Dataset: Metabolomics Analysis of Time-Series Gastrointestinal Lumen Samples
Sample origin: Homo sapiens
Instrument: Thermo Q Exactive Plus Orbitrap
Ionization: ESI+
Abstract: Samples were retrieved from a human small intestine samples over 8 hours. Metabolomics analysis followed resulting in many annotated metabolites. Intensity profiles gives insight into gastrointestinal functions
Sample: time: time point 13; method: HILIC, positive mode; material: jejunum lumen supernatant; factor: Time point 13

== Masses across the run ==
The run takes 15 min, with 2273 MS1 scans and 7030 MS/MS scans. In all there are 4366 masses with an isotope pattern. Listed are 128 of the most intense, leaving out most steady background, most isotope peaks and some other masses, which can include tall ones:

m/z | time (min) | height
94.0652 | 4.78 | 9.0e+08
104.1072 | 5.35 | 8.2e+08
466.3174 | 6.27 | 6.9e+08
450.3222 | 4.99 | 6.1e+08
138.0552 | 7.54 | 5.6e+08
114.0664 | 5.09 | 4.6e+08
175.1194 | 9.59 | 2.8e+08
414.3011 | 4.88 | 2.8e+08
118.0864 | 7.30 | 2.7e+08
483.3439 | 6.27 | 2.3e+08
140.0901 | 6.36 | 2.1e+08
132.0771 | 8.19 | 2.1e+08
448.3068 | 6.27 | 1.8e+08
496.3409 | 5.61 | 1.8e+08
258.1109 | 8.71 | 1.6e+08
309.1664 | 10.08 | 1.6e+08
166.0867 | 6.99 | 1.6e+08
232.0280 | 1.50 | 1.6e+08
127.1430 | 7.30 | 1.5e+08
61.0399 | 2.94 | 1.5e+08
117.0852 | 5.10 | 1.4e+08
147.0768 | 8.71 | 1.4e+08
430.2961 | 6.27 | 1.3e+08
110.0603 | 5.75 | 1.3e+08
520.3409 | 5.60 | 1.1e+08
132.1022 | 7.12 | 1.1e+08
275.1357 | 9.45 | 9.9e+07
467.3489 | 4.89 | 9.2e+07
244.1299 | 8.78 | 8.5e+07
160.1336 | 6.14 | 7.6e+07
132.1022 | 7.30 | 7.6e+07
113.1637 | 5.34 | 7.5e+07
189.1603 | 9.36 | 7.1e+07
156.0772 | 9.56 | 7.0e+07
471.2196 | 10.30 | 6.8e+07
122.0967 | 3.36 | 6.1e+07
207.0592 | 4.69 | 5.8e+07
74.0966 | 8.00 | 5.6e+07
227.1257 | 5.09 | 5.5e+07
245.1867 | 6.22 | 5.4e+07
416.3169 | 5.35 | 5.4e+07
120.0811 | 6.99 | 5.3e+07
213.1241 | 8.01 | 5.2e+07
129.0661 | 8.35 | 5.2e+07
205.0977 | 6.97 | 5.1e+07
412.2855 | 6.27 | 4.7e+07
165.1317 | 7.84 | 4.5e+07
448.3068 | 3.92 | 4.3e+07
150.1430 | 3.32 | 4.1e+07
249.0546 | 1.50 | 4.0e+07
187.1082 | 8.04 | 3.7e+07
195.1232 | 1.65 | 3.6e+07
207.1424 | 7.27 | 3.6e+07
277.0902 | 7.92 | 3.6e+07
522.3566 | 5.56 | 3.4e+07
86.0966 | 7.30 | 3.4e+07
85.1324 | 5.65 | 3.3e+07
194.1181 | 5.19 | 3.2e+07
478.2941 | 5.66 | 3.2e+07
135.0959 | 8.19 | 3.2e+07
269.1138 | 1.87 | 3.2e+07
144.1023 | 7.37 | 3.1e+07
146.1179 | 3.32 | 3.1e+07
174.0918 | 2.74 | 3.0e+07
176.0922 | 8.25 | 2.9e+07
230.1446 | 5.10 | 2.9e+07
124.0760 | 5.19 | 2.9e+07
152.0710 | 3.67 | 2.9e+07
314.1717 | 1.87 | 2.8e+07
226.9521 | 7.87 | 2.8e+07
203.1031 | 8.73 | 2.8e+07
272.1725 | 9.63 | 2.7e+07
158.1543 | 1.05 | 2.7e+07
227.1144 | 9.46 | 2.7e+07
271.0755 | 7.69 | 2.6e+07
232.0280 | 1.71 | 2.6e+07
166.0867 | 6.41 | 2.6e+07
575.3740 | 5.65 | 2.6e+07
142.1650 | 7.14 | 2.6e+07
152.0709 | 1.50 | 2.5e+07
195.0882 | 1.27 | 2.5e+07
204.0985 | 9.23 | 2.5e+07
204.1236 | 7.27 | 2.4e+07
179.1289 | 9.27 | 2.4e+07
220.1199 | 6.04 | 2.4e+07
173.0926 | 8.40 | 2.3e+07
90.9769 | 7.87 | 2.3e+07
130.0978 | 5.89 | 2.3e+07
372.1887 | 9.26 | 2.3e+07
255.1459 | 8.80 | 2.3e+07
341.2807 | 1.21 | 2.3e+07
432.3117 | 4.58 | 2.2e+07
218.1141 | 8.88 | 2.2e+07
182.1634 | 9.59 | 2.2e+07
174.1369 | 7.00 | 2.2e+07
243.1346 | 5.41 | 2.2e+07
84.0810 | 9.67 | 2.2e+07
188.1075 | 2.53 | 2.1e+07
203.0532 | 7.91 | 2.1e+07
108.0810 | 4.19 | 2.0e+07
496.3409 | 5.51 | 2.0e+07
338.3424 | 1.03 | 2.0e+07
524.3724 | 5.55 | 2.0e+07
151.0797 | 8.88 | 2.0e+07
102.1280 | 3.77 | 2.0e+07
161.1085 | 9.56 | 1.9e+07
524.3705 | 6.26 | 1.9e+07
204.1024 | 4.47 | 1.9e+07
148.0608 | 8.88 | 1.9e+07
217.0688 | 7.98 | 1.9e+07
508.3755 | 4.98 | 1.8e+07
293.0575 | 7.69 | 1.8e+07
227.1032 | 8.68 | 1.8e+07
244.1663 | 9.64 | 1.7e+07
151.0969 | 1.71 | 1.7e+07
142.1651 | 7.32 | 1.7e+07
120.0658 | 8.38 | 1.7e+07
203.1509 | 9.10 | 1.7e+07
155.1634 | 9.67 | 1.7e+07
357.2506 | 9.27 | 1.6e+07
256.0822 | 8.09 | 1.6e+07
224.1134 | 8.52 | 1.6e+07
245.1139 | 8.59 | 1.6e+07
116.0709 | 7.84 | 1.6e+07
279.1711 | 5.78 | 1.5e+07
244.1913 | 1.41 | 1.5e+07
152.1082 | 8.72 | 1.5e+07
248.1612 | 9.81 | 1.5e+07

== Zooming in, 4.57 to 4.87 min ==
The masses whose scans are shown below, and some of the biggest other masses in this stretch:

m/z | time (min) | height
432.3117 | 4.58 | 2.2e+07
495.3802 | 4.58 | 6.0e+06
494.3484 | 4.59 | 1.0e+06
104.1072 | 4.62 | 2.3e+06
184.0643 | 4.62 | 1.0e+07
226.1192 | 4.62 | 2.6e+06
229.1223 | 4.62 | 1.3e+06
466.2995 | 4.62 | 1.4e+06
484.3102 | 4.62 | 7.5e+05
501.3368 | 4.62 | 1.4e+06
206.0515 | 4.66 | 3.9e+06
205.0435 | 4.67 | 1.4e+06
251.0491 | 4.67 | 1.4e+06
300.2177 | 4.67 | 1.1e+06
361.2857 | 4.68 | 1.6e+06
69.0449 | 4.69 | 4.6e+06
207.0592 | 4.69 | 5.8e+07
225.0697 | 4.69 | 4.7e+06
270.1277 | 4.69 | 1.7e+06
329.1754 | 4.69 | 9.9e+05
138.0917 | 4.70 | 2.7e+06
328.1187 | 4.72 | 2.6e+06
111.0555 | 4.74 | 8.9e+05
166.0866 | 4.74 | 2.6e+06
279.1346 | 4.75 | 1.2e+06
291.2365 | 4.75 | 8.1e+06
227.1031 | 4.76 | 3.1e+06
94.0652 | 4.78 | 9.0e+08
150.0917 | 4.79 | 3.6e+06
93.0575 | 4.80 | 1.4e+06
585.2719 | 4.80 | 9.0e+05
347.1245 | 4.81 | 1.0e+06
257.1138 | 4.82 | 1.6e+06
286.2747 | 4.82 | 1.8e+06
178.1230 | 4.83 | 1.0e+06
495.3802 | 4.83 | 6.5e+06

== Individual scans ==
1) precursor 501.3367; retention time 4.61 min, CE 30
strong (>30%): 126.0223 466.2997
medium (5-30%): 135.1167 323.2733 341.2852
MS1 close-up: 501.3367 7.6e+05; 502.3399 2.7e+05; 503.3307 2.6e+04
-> [M+NH4]+ of C26H45NO5S; best candidate, uncertain: Taurolithocholic acid, CC(CCC(=O)NCCS(=O)(=O)O)C1CCC2C3CCC4CC(O)CCC4(C)C3CCC12C. Estimated probability 0.59. Class: Steroids and steroid derivatives.
Possible structures for C26H45NO5S [M+NH4]+ (probability):
  Taurolithocholic acid, CC(CCC(=O)NCCS(=O)(=O)O)C1CCC2C3CCC4CC(O)CCC4(C)C3CCC12C: 59%
  not listed: 41%
Peak assignments:
  126.0223 C2H8NO3S+
  135.1167 C10H15+
  323.2733 C24H35+
  341.2852 C24H37O+
  466.2997 C26H44NO4S+ loss of H2O + NH3

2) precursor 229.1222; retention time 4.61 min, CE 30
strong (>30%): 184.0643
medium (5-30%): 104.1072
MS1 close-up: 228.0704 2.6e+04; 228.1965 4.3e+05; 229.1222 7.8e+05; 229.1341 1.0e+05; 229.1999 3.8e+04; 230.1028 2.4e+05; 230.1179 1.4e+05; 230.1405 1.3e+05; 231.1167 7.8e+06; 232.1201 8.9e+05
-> Neutral losses: C2H7N to 184.0643. Small ions: 104.1072 C5H14NO+. Formula candidates: C10H18ClN4+, score 0.09.

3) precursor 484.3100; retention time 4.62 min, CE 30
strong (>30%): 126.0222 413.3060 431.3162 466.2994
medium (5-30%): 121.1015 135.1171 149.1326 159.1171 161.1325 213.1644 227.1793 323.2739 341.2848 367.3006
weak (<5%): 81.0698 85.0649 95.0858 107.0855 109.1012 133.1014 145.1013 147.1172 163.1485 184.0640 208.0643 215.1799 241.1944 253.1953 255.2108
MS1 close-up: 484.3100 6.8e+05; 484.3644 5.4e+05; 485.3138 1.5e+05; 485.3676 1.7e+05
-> Comes out with scan 1, and together they fit one molecule, C26H45NO5S, as [M+NH4]+ there and [M+H]+ here. That would make the ion C26H46NO5S+.

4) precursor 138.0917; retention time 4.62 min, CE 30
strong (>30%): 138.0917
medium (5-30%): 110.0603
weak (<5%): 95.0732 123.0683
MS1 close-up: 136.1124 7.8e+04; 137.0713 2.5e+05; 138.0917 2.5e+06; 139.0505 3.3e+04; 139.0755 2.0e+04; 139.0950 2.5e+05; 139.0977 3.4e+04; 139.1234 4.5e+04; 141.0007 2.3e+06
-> Likely formula C8H11NO ([M+H]+, ion C8H12NO+). Estimated probability 0.76.
Possible structures for C8H11NO [M+H]+ (probability):
  2-Ethyl-3-hydroxy-6-methylpyridine, CCc1nc(C)ccc1O: 7%
  p-phenetidine, CCOc1ccc(N)cc1: 5%
  not listed: 88%
Peak assignments:
  110.0603 C6H8NO+ loss of C2H4
  123.0683 C7H9NO+•
  138.0917 precursor

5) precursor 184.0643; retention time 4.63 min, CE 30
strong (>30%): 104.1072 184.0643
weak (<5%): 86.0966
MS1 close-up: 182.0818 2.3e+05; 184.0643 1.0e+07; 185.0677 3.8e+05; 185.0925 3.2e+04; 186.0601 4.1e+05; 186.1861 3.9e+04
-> [M+H]+ of C5H13NO4S; best candidate, uncertain: choline sulfate, C[N+](C)(C)CCOS(=O)(=O)[O-]. Estimated probability 0.63. Class: Organic sulfuric acids and derivatives.
Possible structures for C5H13NO4S [M+H]+ (probability):
  choline sulfate, C[N+](C)(C)CCOS(=O)(=O)[O-]: 63%
  CCCNCCOS(=O)(=O)O (in silico): 5%
  not listed: 32%
Peak assignments:
  104.1072 C5H14NO+ loss of SO3
  184.0643 precursor

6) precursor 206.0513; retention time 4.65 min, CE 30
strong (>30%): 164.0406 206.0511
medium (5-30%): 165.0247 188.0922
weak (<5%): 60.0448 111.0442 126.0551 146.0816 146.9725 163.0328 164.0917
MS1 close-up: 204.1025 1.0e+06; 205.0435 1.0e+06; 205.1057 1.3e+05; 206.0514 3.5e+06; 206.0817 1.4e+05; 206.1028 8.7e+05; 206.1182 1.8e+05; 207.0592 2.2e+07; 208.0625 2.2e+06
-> Neutral losses: C2H2O to 164.0406.

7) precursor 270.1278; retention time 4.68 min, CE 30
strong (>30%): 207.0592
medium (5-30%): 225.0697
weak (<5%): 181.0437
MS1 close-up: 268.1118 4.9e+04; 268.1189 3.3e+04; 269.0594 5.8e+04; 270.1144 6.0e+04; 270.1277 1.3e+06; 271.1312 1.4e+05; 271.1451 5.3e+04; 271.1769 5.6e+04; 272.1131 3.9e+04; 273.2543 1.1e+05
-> Formula candidates: C12H20N3O2S+, score 0.83. Top candidate: [M+H]+ of C12H19N3O2S. If C12H20N3O2S+: assigned product ions: 225.0697 C10H13N2O2S+, 207.0592 C10H11N2OS+.

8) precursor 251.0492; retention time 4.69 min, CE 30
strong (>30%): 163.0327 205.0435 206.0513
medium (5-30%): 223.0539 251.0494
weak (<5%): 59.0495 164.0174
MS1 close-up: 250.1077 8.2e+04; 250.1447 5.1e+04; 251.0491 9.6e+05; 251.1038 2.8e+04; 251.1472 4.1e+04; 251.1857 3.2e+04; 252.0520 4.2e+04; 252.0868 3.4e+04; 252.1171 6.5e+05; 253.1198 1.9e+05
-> Likely formula C11H10N2O3S ([M+H]+, ion C11H11N2O3S+). Estimated probability 0.86.
Peak assignments:
  59.0495 C3H7O+
  163.0327 C8H7N2S+ loss of C3H4O3
  164.0174 C8H6NOS+ loss of C3H5NO2
  205.0435 C10H9N2OS+ loss of CH2O2
  206.0513 C10H10N2OS+•
  223.0539 C10H11N2O2S+ loss of CO
  251.0494 precursor

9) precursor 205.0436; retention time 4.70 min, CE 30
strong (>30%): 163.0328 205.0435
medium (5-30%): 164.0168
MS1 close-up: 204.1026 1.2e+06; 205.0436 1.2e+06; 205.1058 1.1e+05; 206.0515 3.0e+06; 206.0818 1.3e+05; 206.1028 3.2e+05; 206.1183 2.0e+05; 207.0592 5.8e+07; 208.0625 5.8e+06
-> Elutes with scan 8, which has this ion among its fragments, so it may be a piece formed before the scan. Going by this scan only: Likely formula C10H8N2OS ([M+H]+, ion C10H9N2OS+). This scan alone may not settle the call. Estimated probability 0.73.
Peak assignments:
  163.0328 C8H7N2S+ loss of C2H2O
  164.0168 C8H6NOS+ loss of C2H3N
  205.0435 precursor

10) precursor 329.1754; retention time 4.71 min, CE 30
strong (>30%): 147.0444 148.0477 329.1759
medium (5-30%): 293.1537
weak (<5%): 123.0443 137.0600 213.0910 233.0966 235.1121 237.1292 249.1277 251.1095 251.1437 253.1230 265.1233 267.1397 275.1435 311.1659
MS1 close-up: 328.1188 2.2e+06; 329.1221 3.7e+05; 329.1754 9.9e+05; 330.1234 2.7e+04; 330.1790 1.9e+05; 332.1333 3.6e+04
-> Likely formula C20H24O4 ([M+H]+, ion C20H25O4+). Estimated probability 0.78.
Peak assignments:
  123.0443 C7H7O2+
  137.0600 C8H9O2+
  147.0444 C9H7O2+
  213.0910 C14H13O2+
  233.0966 C17H13O+
  249.1277 C18H17O+
  251.1437 C18H19O+ loss of C2H6O3
  253.1230 C17H17O2+ loss of C3H8O2
  265.1233 C18H17O2+
  275.1435 C20H19O+ loss of 3 H2O
  293.1537 C20H21O2+ loss of 2 H2O
  311.1659 C20H23O3+ loss of H2O
  329.1759 precursor

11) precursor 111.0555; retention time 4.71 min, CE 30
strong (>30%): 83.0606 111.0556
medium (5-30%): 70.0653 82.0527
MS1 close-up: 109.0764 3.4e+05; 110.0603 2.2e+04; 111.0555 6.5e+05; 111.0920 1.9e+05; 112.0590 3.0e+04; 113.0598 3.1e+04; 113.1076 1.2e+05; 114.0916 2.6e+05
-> [M+H]+ of C5H6N2O, probably Imidazole-4-acetaldehyde, O=CCc1c[nH]cn1. Estimated probability 0.73. Class: Azoles.
Possible structures for C5H6N2O [M+H]+ (probability):
  Imidazole-4-acetaldehyde, O=CCc1c[nH]cn1: 73%
  not listed: 27%
Peak assignments:
  83.0606 C4H7N2+ loss of CO
  111.0556 precursor

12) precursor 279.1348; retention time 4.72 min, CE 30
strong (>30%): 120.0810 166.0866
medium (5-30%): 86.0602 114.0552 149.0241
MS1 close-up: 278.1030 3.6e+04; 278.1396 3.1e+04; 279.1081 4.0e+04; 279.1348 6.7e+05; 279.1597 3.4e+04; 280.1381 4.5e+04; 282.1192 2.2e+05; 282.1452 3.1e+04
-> [M+H]+ of C14H18N2O4; probably 2-(2-acetamidopropanoylamino)-3-phenylpropanoic acid, CC(=O)NC(C)C(=O)NC(Cc1ccccc1)C(=O)O or a near isomer. Estimated probability 0.74. Class: Carboxylic acids and derivatives.
Peak assignments:
  86.0602 C4H8NO+
  114.0552 C5H8NO2+
  120.0810 C8H10N+
  149.0241 C8H5O3+
  166.0866 C9H12NO2+

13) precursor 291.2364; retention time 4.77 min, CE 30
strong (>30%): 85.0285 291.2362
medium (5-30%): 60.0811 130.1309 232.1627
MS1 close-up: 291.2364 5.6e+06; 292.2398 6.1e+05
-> Neutral losses: C3H9N to 232.1627. Small ions: 85.0285 C4H5O2+, 60.0811 C3H10N+.

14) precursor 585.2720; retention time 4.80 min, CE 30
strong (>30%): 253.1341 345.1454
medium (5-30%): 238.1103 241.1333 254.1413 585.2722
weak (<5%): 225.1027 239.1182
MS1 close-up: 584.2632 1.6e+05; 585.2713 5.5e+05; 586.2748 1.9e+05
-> Likely formula C33H36N4O6 ([M+H]+, ion C33H37N4O6+). Estimated probability 0.92. Class: Tetrapyrroles and derivatives.
Possible structures for C33H36N4O6 [M+H]+ (probability):
  C=CC1=C(C)C(=Cc2[nH]c(Cc3[nH]c(C=C4NC(=O)C(C)=C4CCC(=O)O)c(CCC(=O)O)c3C)c(C)c2C=C)NC1=O: 14%
  C=CC1=C(C)C(=O)NC1=Cc1[nH]c(Cc2[nH]c(C=C3NC(=O)C(C)=C3CCC(=O)O)c(CCC(=O)O)c2C)c(C=C)c1C: 7%
  C=C=c1c(C)c(O)[nH]c1=Cc1[nH]c(Cc2[nH]c(C=c3[nH]c(O)c(C)c3=CCC(=O)O)c(CCC(=O)O)c2C)c(C)c1C=C: 4%
  not listed: 75%
Peak assignments:
  238.1103 C15H14N2O+•
  241.1333 C15H17N2O+
  253.1341 C16H17N2O+
  254.1413 C16H18N2O+•
  345.1454 C18H21N2O5+
  585.2722 precursor

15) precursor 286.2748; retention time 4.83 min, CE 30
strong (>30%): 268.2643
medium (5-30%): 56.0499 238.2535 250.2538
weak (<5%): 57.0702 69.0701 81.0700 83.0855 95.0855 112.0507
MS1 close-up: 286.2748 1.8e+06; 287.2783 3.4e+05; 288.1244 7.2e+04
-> Likely formula C17H35NO2 ([M+H]+, ion C17H36NO2+). Estimated probability 0.98. Class: Organooxygen compounds.
Peak assignments:
  56.0499 C3H6N+
  95.0855 C7H11+
  238.2535 C16H32N+ loss of CH4O2
  250.2538 C17H32N+ loss of 2 H2O
  268.2643 C17H34NO+ loss of H2O

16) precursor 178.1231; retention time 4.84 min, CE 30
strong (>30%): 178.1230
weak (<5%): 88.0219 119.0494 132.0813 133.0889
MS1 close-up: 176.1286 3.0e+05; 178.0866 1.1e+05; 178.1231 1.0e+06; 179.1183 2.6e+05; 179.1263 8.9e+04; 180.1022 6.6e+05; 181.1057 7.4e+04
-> Likely formula C11H15NO ([M+H]+, ion C11H16NO+). Estimated probability 0.73.
Possible structures for C11H15NO [M+H]+ (probability):
  2-(3,4-dihydro-2H-quinolin-1-yl)ethanol, OCCN1CCCc2ccccc21: 35%
  8-ethyl-3-methyl-5H,7H,8H-pyrano[4,3-b]pyridine, CCC1COCc2cc(C)cnc21: 14%
  not listed: 51%
Peak assignments:
  119.0494 C8H7O+ loss of C3H9N
  132.0813 C9H10N+ loss of C2H6O
  133.0889 C9H11N+•
  178.1230 precursor

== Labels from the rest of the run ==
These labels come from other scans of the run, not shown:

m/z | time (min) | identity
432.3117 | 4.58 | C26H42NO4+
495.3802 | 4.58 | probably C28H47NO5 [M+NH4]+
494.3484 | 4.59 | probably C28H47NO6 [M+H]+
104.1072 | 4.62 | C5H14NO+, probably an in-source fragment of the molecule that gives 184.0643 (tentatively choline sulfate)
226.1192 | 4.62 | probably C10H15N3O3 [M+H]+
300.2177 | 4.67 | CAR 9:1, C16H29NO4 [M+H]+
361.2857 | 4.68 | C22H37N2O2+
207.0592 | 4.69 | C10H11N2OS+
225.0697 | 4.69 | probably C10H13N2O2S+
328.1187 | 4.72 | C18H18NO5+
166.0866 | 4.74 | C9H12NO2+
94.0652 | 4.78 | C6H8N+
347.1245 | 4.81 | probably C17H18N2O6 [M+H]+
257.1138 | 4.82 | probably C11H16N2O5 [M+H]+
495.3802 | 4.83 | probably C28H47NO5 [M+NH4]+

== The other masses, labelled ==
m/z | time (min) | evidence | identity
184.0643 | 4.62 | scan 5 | tentatively choline sulfate, C5H13NO4S [M+H]+
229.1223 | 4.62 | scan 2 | no label
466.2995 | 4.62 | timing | probably [M+H-H2O]+ of the molecule that gives 501.3368 (tentatively Taurolithocholic acid)
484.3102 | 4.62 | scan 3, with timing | probably [M+H]+ of the molecule that gives 501.3368 (tentatively Taurolithocholic acid)
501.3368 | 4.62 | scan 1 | tentatively Taurolithocholic acid, C26H45NO5S [M+NH4]+
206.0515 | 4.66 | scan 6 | no label
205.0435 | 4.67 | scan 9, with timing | C10H9N2OS+, probably an in-source fragment of the molecule that gives 251.0491 (C11H10N2O3S)
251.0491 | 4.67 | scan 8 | probably C11H10N2O3S [M+H]+
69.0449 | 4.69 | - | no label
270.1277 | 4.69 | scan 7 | no label
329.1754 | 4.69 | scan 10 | probably C20H24O4 [M+H]+
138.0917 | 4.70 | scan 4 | probably C8H11NO [M+H]+
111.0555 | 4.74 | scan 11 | likely Imidazole-4-acetaldehyde, C5H6N2O [M+H]+
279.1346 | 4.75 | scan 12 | likely 2-(2-acetamidopropanoylamino)-3-phenylpropanoic acid or an isomer, C14H18N2O4 [M+H]+
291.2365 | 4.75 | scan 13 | no label
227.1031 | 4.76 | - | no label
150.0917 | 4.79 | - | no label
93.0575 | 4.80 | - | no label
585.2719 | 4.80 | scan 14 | probably C33H36N4O6 [M+H]+
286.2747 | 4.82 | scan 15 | probably C17H35NO2 [M+H]+
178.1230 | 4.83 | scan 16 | probably C11H15NO [M+H]+

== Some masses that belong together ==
- At 4.62 min, 2 masses probably come from one molecule, tentatively choline sulfate (C5H13NO4S): 184.0643 [M+H]+ and 104.1072 fragment.
- At 4.62 min, 3 masses probably come from one molecule, tentatively Taurolithocholic acid (C26H45NO5S): 501.3368 [M+NH4]+, 484.3102 [M+H]+ and 466.2995 [M+H-H2O]+.
- At 4.67 min, 2 masses probably come from one molecule, C11H10N2O3S: 251.0491 [M+H]+ and 205.0435 fragment.